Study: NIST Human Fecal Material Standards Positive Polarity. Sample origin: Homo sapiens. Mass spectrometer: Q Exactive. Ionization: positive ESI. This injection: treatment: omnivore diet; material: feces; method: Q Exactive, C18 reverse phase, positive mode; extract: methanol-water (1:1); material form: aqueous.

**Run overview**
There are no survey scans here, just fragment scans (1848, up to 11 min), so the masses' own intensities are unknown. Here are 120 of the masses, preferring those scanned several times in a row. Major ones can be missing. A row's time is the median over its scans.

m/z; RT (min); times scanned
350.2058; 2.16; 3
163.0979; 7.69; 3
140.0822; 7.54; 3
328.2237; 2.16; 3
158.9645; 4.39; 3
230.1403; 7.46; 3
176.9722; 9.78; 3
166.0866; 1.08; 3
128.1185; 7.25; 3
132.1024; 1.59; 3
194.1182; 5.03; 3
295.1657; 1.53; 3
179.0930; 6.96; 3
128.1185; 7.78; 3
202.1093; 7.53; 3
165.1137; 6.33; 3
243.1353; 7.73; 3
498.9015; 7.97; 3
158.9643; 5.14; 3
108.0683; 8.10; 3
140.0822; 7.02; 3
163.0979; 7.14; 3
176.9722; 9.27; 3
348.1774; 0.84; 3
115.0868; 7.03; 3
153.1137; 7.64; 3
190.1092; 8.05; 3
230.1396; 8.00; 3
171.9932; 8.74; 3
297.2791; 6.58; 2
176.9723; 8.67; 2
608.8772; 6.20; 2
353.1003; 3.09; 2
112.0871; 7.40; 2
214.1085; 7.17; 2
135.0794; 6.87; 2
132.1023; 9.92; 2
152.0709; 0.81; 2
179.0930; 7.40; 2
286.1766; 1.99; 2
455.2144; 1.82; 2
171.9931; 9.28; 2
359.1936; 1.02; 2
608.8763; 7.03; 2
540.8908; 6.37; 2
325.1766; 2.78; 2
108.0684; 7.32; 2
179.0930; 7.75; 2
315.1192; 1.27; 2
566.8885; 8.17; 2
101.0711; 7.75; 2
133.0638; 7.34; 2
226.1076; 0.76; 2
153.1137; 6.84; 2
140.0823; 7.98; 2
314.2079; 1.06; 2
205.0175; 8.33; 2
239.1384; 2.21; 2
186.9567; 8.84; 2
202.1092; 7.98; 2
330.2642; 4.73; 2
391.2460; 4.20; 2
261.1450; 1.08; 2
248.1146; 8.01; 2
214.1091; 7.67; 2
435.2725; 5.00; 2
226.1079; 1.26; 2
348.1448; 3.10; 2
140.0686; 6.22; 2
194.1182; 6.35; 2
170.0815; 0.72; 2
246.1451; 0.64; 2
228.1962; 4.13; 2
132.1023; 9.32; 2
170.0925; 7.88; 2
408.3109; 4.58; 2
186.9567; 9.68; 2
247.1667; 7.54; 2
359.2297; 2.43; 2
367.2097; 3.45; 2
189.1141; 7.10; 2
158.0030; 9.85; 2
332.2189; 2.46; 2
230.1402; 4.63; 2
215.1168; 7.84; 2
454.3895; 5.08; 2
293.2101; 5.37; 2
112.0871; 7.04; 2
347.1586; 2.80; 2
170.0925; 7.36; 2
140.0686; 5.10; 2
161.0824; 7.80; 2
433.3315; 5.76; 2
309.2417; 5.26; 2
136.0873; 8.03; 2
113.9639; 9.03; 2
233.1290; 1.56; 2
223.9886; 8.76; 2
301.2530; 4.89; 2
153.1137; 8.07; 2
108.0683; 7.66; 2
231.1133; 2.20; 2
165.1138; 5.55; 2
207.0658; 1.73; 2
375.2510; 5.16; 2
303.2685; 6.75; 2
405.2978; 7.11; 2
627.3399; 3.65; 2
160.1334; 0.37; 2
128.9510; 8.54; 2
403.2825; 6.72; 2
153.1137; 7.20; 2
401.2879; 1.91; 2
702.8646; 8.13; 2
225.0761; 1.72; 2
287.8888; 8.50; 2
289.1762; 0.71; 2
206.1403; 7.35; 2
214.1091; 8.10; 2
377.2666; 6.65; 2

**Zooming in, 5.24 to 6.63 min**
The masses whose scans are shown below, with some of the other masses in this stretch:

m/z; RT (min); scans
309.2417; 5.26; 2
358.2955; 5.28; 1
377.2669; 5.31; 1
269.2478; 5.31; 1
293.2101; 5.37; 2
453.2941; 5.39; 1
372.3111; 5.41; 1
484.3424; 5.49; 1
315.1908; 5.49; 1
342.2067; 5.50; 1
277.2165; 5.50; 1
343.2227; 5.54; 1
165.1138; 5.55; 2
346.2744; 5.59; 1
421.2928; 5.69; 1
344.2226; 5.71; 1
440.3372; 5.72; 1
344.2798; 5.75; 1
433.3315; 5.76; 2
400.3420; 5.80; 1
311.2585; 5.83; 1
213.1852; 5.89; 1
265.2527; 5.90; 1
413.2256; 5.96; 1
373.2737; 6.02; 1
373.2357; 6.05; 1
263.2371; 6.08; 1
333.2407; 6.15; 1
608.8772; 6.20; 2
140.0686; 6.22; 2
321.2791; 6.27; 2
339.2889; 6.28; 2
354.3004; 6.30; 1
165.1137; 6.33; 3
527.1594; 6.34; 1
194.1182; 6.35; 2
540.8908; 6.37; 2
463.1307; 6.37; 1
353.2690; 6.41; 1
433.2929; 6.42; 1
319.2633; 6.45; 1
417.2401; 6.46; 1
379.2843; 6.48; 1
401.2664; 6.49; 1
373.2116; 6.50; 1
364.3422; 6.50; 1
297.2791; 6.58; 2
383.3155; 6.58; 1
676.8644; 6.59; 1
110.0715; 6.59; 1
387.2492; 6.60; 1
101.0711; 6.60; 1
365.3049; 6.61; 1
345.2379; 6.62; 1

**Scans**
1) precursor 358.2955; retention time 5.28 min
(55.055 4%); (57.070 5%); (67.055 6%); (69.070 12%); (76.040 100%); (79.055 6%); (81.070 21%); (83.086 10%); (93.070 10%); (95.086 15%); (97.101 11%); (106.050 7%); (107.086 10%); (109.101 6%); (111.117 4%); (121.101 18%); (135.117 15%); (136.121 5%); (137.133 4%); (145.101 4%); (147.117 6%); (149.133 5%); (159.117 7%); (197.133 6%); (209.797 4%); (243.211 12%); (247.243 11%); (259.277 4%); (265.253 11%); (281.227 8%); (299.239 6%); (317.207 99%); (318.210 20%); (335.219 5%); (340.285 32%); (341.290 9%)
Ion formula C20H40NO4+; adduct and structure open. Confidence 0.94.

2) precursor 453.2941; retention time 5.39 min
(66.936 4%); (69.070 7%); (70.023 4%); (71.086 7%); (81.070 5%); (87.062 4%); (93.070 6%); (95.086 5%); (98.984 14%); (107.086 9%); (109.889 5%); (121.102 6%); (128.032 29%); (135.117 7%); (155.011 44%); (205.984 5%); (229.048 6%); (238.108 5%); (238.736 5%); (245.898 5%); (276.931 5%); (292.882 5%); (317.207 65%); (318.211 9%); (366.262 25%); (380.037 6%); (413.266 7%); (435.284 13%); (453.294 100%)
Fragments: 435.284 C22H40N2NaO5+, 366.262 C19H37NNaO4+, 128.032 C3H7NNaO3+. Ion C22H42N2NaO6+, likely [M+Na]+ of C22H42N2O6; structure open. Confidence 0.93.
Possible structures for C22H42N2O6 [M+Na]+ (probability):
  N-3-hydroxy-13-methyl-hexadecanoyl glycyl-serine, CC(C)CCCCCCCCCCCC(O)CC(=O)NCC(=O)NC(CO)C(=O)O 5%
  CCCCCCCCCCCCCCCC(=O)NC(CO)C(=O)NC(CO)C(=O)O (in silico) 4%
  CCCC(C)CCCCCCCCCC(O)CC(=O)NCC(=O)NC(CO)C(=O)O 3%
  none of these 88%

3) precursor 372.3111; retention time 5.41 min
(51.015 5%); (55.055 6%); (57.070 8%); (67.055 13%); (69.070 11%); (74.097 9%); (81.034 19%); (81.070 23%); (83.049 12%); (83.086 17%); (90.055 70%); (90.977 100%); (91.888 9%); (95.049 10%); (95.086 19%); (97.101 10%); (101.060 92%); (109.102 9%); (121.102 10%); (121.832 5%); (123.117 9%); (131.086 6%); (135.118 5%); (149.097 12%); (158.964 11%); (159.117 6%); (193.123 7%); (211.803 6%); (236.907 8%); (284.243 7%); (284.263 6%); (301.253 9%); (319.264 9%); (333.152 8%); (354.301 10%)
Mass differences fit H2O to 354.301. Best ion formula, uncertain: C21H42NO4+. Confidence 0.83. Class: Carboxylic acids and derivatives.

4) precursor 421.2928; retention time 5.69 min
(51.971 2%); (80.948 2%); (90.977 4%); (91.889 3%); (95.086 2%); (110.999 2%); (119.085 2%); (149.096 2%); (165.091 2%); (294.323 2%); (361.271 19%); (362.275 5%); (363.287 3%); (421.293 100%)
Fragments: 363.287 C21H40NaO3+, 361.271 C21H38NaO3+, 165.091 C10H13O2+. Ion C23H42NaO5+, likely [M+Na]+ of C23H42O5; structure open. Confidence 0.95.

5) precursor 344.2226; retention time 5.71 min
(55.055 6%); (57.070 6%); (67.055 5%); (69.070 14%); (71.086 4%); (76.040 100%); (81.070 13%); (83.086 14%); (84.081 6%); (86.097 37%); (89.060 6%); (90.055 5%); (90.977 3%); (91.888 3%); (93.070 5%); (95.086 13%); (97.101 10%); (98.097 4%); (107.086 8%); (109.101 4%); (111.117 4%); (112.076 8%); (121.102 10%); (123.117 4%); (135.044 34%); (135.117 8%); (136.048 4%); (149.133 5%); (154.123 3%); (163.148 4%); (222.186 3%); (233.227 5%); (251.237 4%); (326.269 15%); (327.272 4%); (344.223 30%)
Peaks explained: 135.044 C8H7O2+, 86.097 C5H12N+, 76.040 C2H6NO2+, 69.070 C5H9+. Ion C21H30NO3+, likely [M+H]+ of C21H29NO3; structure open. Confidence 0.97. Class: Benzodioxoles.

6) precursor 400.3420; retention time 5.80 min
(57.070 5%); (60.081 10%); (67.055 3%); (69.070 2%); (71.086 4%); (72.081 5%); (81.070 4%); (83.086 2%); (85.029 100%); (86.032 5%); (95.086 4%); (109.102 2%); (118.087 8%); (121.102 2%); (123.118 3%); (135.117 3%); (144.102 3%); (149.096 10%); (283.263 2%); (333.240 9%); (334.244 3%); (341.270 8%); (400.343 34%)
Lipid: CAR 16:0 (C23H45NO4, [M+H]+).

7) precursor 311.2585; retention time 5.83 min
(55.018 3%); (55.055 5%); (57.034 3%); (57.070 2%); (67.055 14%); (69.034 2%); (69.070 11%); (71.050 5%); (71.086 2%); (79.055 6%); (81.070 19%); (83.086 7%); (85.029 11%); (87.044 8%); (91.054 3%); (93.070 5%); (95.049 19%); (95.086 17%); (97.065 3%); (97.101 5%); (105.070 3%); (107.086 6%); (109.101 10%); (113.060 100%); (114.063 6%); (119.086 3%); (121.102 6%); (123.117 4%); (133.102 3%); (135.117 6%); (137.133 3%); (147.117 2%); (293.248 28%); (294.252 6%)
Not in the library, but it fragments like Chaulmoogric Acid (O=C(O)CCCCCCCCCCCCC1C=CCC1) offset by +30.0106 = +CH2O. (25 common, 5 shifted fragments) Ion C19H35O3+, neutral C19H34O3. The scaffold is a hypothesis.

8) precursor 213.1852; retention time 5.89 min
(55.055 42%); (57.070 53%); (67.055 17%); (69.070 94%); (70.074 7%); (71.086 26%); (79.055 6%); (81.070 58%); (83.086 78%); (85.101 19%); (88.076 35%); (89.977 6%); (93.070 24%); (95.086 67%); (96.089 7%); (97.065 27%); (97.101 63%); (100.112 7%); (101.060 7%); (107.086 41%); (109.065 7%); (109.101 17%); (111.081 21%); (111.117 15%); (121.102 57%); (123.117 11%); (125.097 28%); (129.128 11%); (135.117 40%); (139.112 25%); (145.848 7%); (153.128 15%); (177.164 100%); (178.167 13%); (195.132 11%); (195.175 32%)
Ion formula C13H25O2+; adduct and structure open. Confidence 1.00.
Possible structures (probability):
  13-Hydroxytridecanoic acid, O=C(O)CCCCCCCCCCCCO as [M+H-H2O]+ 4%
  delta-Tridecalactone, CCCCCCCCC1CCCC(=O)O1 as [M+H]+ 4%
  8-hydroxytridecanoic acid, CCCCCC(O)CCCCCCC(=O)O as [M+H-H2O]+ 3%
  none of these 89%

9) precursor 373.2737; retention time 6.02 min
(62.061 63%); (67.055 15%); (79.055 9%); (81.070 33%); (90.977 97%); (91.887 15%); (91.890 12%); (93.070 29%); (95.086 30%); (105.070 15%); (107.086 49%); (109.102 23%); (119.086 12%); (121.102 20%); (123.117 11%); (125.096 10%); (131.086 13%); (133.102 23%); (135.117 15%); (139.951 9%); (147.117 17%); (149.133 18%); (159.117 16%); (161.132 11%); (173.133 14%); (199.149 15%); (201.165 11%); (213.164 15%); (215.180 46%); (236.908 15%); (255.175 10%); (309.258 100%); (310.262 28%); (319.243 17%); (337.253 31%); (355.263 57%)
Ion formula C24H37O3+; adduct and structure open. Confidence 0.99. Class: Steroids and steroid derivatives.

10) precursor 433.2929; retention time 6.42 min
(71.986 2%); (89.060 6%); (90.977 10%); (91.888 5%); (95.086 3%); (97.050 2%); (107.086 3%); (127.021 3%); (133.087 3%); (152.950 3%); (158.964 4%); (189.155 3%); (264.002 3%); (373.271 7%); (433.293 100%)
Mass differences fit C2H4O2 to 373.271. Small ions: 133.087 C6H13O3+, 107.086 C8H11+, 95.086 C7H11+, 89.060 C4H9O2+. No formula scored well. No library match.

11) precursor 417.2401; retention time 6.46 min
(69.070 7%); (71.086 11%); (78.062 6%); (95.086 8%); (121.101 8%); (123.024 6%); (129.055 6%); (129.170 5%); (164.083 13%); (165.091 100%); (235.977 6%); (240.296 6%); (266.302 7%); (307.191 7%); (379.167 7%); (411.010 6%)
Best ion formula, uncertain: C23H38KO4+. This ion alone may not settle the call. Confidence 0.62.

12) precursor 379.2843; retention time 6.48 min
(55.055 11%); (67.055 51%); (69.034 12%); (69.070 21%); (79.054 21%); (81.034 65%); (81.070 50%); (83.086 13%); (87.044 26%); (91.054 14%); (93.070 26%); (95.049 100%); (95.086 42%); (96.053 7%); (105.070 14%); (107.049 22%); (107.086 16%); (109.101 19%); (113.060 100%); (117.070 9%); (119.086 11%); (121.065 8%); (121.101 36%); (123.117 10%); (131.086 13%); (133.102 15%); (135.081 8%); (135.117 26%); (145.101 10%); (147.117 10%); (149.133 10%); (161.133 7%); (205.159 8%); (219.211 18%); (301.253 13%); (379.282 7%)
Best ion formula, uncertain: C23H39O4+. Confidence 0.71.

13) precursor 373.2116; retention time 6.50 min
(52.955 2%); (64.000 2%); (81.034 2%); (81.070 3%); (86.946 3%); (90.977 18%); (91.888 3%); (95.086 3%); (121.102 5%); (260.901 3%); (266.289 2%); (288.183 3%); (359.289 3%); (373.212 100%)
Small ions: 121.102 C9H13+, 95.086 C7H11+, 81.070 C6H9+, 81.034 C5H5O+. No formula scored well. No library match.

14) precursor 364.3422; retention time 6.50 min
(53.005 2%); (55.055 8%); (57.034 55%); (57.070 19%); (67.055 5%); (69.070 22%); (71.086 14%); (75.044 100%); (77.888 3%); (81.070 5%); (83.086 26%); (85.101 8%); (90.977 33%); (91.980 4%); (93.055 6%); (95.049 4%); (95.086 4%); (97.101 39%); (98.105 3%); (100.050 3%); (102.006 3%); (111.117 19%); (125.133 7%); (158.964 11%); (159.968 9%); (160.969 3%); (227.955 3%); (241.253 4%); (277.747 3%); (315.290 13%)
Fragment formulas: 97.101 C7H13+, 83.086 C6H11+, 75.044 C3H7O2+, 57.034 C3H5O+. Tentatively 1-O-(2R-methoxy-hexadecyl)-glycerol, CCCCCCCCCCCCCCC(COCC(O)CO)OC or a related isomer (C20H42O4, [M+NH4]+). Confidence 0.51.

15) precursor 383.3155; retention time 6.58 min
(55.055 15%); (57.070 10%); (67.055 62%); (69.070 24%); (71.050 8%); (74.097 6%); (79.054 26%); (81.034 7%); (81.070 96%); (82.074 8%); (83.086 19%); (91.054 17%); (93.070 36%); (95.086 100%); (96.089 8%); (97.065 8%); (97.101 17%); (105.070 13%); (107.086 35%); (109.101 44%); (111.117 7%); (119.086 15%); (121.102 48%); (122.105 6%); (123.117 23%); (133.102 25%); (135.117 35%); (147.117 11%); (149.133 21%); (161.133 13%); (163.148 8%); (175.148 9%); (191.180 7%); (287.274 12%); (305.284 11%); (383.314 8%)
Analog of Avocadyne Acetate (C#CCCCCCCCCCCCC(O)CC(O)COC(C)=O); mass difference +56.0626, +C4H8. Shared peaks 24, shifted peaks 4. Formula C23H42O4, [M+H]+. Most simply C4H8 more (longer chain), position undetermined. The link is tentative.

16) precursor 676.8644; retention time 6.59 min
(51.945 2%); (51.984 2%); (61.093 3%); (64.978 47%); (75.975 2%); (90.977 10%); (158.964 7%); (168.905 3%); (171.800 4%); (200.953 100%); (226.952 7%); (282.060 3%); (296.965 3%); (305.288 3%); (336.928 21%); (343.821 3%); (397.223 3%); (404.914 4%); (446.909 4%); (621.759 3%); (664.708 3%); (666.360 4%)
Reads as inorganic or metal-containing ion. Confidence 0.80.

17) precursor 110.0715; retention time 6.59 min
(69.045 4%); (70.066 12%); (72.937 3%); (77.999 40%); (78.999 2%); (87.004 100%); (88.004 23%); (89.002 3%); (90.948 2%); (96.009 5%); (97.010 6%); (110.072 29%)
Ion formula C5H8N3+; adduct and structure open. This scan alone may not settle the call. Some main peaks are unassigned, so the spectrum may be mixed.

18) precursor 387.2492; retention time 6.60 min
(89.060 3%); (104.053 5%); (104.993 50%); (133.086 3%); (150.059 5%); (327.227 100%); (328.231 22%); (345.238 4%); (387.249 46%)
Mass differences fit C2H4O2 to 327.227. Ranked ion formulas (unconfirmed): C19H35N2O6+ 0.64. The first would be C19H34N2O6 as [M+H]+. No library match.

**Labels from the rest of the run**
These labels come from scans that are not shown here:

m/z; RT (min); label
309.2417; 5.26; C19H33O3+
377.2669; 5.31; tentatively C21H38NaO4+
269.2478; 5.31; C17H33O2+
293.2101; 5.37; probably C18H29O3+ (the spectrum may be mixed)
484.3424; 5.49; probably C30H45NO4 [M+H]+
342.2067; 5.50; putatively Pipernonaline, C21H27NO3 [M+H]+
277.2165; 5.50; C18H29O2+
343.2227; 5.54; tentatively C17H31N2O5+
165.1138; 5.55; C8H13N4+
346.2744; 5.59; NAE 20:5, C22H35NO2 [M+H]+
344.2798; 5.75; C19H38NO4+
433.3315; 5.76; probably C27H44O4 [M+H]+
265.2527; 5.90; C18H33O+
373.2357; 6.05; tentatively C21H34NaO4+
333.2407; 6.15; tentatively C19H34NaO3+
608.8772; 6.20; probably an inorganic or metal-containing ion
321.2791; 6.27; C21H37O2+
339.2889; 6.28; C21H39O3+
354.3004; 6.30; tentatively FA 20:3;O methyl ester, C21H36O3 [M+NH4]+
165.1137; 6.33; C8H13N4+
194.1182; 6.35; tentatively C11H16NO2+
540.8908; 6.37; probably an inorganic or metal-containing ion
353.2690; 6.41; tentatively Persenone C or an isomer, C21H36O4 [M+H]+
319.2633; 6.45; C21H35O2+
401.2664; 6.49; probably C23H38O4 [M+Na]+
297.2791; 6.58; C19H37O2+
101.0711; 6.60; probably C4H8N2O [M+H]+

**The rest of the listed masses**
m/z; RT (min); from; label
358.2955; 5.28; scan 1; C20H40NO4+
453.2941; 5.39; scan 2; probably C22H42N2O6 [M+Na]+
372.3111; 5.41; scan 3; tentatively C21H42NO4+
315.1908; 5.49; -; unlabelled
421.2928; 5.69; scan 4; probably C23H42O5 [M+Na]+
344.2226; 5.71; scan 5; probably C21H29NO3 [M+H]+
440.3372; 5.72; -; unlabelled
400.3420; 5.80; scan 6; CAR 16:0, C23H45NO4 [M+H]+
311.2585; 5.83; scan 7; C19H35O3+
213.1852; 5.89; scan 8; C13H25O2+
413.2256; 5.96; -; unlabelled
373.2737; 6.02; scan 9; C24H37O3+
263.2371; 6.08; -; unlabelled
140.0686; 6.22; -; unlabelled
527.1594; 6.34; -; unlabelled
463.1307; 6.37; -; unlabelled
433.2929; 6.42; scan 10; unlabelled
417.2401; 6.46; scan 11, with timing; probably [M+K]+ of the molecule that gives 401.2664 (C23H38O4)
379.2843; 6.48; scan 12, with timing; probably [M+H]+ of the molecule that gives 401.2664 (C23H38O4)
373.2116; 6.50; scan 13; unlabelled
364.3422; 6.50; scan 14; tentatively 1-O-(2R-methoxy-hexadecyl)-glycerol or an isomer, C20H42O4 [M+NH4]+
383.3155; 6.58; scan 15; probably C23H42O4 [M+H]+
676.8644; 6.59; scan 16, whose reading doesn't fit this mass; unlabelled
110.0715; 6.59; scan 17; probably C5H8N3+ (the spectrum may be mixed)
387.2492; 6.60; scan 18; unlabelled
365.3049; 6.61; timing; probably [M+H-H2O]+ of the molecule that gives 383.3155 (C23H42O4)
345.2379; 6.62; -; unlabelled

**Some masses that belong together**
- At 6.49 min, 3 masses probably come from one molecule, C23H38O4: 401.2664 [M+Na]+, 379.2843 [M+H]+ and 417.2401 [M+K]+.
- At 6.58 min, 2 masses probably come from one molecule, C23H42O4: 383.3155 [M+H]+ and 365.3049 [M+H-H2O]+.